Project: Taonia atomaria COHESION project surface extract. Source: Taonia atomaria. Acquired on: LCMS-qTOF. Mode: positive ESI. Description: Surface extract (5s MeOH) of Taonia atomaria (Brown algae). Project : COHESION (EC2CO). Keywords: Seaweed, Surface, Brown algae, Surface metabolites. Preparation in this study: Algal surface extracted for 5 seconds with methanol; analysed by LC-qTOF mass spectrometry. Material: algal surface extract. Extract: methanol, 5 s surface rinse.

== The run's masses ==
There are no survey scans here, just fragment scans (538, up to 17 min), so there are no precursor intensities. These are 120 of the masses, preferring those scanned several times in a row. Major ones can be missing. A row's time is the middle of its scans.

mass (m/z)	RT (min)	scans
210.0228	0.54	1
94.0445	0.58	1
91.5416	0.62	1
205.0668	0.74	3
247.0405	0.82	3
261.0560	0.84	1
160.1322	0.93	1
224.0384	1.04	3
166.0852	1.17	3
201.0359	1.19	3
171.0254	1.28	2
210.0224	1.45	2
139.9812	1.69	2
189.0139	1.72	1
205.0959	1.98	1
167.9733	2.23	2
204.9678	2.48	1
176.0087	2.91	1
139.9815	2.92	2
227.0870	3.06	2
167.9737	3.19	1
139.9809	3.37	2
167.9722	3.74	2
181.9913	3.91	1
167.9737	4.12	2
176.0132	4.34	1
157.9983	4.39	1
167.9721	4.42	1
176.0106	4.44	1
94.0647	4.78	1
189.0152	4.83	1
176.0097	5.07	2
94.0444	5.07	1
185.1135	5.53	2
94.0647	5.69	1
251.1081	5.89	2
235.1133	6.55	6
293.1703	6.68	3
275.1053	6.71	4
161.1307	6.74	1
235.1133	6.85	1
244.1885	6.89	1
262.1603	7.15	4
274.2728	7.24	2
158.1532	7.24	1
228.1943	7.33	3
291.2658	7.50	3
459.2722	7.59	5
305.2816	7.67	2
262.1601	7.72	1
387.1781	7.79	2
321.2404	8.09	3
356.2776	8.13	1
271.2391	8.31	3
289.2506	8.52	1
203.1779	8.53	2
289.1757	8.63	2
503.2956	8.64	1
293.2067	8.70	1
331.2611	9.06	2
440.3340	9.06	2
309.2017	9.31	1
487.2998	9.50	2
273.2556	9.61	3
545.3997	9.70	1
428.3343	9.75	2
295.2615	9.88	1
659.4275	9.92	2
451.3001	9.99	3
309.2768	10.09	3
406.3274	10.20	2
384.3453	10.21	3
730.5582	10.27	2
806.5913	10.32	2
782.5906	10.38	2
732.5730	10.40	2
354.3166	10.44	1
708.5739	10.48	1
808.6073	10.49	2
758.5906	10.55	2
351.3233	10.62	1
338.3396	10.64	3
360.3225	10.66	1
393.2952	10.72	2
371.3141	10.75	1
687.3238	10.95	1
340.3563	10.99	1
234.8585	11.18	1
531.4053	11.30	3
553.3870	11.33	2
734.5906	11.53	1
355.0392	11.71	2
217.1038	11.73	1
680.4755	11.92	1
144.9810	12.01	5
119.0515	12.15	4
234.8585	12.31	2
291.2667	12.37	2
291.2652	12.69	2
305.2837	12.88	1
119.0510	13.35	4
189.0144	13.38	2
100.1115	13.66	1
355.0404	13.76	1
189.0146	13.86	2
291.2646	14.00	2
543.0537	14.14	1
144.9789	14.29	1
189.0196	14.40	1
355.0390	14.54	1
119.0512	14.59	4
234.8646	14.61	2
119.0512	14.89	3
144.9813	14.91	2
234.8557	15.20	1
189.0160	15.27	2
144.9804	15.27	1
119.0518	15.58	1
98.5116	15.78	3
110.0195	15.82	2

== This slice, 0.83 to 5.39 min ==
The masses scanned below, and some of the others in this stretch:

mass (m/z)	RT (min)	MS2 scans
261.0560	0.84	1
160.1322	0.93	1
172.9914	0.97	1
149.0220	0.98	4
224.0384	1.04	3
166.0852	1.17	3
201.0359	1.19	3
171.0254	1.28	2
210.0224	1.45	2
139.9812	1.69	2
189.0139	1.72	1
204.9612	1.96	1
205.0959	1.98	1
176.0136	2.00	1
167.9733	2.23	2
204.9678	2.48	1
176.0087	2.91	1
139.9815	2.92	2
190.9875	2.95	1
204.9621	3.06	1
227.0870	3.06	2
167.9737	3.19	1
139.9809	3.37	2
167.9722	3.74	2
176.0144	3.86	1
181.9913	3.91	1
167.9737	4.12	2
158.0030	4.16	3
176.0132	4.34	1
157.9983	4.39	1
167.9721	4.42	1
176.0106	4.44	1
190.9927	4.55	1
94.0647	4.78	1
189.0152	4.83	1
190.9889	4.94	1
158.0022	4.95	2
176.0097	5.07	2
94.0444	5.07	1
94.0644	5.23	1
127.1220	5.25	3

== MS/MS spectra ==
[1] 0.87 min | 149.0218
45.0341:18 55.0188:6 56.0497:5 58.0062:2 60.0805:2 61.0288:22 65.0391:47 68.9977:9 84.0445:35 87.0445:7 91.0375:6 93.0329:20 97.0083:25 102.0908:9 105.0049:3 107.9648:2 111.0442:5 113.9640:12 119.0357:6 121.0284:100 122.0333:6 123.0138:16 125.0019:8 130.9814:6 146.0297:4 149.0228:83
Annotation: Composition C8H5O3+; not identified further.
Peaks:
- 65.0391 = C5H5+ (C3O3 lost)
- 68.9977 = C3HO2+ (C5H4O lost)
- 93.0329 = C6H5O+ (C2O2 lost)
- 121.0284 = C7H5O2+ (CO lost)
- 149.0228 = C8H5O3+ precursor

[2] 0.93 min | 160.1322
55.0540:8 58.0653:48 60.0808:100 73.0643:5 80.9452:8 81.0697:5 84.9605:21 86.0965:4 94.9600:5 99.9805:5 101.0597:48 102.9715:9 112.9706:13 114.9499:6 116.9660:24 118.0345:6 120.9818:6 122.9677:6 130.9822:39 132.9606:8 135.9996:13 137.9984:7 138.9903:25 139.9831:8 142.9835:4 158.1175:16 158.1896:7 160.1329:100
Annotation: Composition C8H18NO2+; not identified further.
Peaks:
- 55.0540 = C4H7+
- 58.0653 = C3H8N+
- 60.0808 = C3H10N+
- 73.0643 = C4H9O+ (C4H9NO lost)
- 81.0697 = C6H9+
- 86.0965 = C5H12N+ (C3H6O2 lost)
- 101.0597 = C5H9O2+ (C3H9N lost)
- 160.1329 = C8H18NO2+ precursor

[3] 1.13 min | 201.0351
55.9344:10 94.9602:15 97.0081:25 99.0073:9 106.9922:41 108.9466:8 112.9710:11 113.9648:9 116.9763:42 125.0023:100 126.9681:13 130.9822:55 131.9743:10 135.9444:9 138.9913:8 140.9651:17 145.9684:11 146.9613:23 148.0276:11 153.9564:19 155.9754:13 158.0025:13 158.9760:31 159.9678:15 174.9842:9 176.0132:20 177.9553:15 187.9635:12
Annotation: Likely inorganic or metal-containing ion.

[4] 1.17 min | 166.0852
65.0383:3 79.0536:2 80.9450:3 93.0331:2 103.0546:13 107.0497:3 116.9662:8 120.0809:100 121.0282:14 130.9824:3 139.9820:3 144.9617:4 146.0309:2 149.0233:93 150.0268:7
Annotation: Ion C9H12NO2+, likely [M+H]+ of C9H11NO2; structure open.
Peaks:
- 103.0546 = C8H7+ (CH5NO2 lost)
- 120.0809 = C8H10N+ (CH2O2 lost)
- 121.0282 = C7H5O2+ (C2H7N lost)
Structure candidates, most likely first:
- 0.15 Phenylalanine, NC(Cc1ccccc1)C(=O)O as [M+H]+
- 0.12 Cinnamic acid, O=C(O)C=Cc1ccccc1 as [M+NH4]+
- 0.73 other

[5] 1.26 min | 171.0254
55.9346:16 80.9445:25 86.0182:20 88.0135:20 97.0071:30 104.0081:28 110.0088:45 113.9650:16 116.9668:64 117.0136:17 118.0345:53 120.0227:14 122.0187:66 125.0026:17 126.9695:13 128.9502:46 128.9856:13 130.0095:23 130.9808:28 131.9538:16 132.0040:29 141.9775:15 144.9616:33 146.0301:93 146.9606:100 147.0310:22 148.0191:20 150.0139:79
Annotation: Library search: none. No confident formula.

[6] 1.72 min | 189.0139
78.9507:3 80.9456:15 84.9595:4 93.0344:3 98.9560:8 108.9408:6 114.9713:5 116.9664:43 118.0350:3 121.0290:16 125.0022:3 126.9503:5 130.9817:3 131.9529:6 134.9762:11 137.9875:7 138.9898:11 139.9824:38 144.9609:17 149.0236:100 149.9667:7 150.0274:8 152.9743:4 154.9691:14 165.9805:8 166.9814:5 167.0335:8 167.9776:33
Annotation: Likely inorganic or metal-containing ion.

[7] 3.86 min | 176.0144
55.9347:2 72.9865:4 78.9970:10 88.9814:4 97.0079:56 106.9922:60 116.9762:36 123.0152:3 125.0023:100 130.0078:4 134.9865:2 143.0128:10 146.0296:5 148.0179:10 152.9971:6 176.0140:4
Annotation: Probably not a sample metabolite as such: calcium adduct ion, CaC8H8O2+.

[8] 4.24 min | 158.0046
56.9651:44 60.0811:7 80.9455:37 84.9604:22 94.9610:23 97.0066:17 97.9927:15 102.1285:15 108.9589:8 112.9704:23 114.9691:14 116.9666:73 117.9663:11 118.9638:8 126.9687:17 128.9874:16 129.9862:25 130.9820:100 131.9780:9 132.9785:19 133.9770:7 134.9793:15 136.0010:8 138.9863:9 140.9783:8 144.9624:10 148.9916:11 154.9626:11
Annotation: Likely inorganic or metal-containing ion.

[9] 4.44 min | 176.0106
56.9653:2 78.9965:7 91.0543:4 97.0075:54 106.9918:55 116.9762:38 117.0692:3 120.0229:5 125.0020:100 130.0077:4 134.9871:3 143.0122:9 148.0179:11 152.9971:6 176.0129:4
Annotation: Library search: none. Tentative formulas, best first: C4H6N3O3S+, score 0.65. The first would be C4H5N3O3S as [M+H]+. Assuming C4H6N3O3S+: assigned product ions: 148.0179 C3H6N3O2S+, 130.0077 C3H4N3OS+, 116.9762 C2HN2O2S+. Neutral losses: CO to 148.0179.

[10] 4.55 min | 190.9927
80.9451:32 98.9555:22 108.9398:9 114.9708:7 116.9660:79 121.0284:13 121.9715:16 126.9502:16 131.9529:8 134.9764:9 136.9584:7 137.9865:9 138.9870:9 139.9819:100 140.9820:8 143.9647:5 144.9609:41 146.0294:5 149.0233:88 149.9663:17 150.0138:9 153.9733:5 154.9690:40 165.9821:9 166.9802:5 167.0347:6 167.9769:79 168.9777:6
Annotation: Likely inorganic or metal-containing ion.

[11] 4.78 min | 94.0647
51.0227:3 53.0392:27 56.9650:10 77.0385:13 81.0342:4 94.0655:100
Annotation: Composition C6H8N+; not identified further. Likely class: Benzene and substituted derivatives.
Peaks:
- 51.0227 = C4H3+ (C2H5N lost)
- 53.0392 = C4H5+ (C2H3N lost)
- 77.0385 = C6H5+ (NH3 lost)
- 94.0655 = C6H8N+ precursor

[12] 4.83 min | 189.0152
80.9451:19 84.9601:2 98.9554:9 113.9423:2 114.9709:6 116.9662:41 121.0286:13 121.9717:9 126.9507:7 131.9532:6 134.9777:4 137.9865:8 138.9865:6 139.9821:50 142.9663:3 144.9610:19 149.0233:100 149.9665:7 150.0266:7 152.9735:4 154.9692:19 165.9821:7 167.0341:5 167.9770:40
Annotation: Likely inorganic or metal-containing ion.

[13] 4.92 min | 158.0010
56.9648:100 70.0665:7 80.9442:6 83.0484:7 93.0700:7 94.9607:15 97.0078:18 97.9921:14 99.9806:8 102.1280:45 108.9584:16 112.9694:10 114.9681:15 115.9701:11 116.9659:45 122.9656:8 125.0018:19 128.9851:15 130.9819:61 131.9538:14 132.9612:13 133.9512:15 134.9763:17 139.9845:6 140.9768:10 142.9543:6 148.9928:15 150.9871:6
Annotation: Likely inorganic or metal-containing ion.

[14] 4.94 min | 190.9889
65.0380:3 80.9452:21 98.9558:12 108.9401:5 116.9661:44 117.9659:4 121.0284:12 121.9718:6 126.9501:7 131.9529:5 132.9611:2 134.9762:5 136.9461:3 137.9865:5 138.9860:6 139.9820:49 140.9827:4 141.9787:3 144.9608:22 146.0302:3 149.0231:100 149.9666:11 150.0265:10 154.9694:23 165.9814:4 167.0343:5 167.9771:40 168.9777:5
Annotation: Likely inorganic or metal-containing ion.

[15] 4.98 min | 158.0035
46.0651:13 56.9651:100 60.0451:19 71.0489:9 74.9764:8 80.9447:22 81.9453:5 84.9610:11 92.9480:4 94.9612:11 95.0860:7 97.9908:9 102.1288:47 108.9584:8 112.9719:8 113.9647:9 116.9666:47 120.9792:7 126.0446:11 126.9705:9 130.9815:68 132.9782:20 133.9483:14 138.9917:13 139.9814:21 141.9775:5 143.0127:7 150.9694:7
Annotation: Likely inorganic or metal-containing ion.

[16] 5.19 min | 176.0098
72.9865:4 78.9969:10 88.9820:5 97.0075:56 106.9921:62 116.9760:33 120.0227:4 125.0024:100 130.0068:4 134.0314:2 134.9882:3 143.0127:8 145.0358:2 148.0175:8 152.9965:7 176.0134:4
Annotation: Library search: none. Tentative formulas, best first: C5H7NO4P+, score 0.09.

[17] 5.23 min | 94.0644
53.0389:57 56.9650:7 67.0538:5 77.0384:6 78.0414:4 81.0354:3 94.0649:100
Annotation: Composition C6H8N+; not identified further.
Peaks:
- 53.0389 = C4H5+ (C2H3N lost)
- 67.0538 = C5H7+ (HCN lost)
- 77.0384 = C6H5+ (NH3 lost)
- 94.0649 = C6H8N+ precursor

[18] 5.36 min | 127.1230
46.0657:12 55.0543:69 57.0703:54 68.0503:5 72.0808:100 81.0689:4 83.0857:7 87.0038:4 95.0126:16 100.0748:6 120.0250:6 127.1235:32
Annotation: Ion C7H15N2+, likely [M+H]+ of C7H14N2; structure open.
Peaks:
- 46.0657 = C2H8N+ (C5H7N lost)
- 55.0543 = C4H7+ (C3H8N2 lost)
- 57.0703 = C4H9+ (C3H6N2 lost)
- 68.0503 = C4H6N+ (C3H9N lost)
- 72.0808 = C4H10N+ (C3H5N lost)
- 81.0689 = C6H9+ (CH6N2 lost)
- 83.0857 = C6H11+ (CH4N2 lost)
- 127.1235 = C7H15N2+ precursor
Structure candidates for C7H14N2 [M+H]+, most likely first:
- 0.06 N'-butyl-N-ethylmethanediimine, CCCCN=C=NCC
- 0.06 CCN=C=NCC(C)C (in silico)
- 0.03 N-butan-2-ylidene-N'-ethylmethanimidamide, CCN=CN=C(C)CC
- 0.03 N'-tert-butyl-N-ethylmethanediimine, CCN=C=NC(C)(C)C
- 0.82 other

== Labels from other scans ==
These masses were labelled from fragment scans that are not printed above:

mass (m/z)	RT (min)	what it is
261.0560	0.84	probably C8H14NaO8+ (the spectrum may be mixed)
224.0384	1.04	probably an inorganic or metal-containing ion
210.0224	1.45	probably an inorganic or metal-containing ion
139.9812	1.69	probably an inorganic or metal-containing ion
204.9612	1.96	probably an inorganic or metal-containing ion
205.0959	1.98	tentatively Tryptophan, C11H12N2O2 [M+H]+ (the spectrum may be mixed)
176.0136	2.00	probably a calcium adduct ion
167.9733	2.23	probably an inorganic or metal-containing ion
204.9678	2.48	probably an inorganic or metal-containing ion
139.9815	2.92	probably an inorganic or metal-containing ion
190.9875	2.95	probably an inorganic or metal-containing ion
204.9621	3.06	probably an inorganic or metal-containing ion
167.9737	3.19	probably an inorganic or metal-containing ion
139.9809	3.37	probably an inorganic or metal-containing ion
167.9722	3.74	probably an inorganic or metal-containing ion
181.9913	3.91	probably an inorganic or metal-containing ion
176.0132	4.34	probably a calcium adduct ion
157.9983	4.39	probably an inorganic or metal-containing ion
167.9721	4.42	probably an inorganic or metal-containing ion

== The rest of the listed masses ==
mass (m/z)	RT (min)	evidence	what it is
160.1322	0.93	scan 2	C8H18NO2+
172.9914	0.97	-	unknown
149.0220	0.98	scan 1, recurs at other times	C8H5O3+ (perhaps background, or a peak's tail)
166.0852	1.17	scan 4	probably C9H11NO2 [M+H]+
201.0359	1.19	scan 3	probably an inorganic or metal-containing ion
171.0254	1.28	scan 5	unknown
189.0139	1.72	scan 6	probably an inorganic or metal-containing ion
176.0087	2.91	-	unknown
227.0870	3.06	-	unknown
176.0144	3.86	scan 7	probably a calcium adduct ion
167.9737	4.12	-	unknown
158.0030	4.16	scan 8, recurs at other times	probably an inorganic or metal-containing ion (perhaps background, or a peak's tail)
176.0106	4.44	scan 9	unknown
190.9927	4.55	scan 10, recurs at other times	probably an inorganic or metal-containing ion (perhaps background, or a peak's tail)
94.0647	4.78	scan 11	C6H8N+
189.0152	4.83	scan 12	probably an inorganic or metal-containing ion
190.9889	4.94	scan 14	probably an inorganic or metal-containing ion
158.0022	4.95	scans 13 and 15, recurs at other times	probably an inorganic or metal-containing ion (perhaps background, or a peak's tail)
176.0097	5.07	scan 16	unknown
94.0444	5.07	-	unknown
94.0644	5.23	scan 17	C6H8N+
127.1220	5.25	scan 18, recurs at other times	probably C7H14N2 [M+H]+ (perhaps background, or a peak's tail)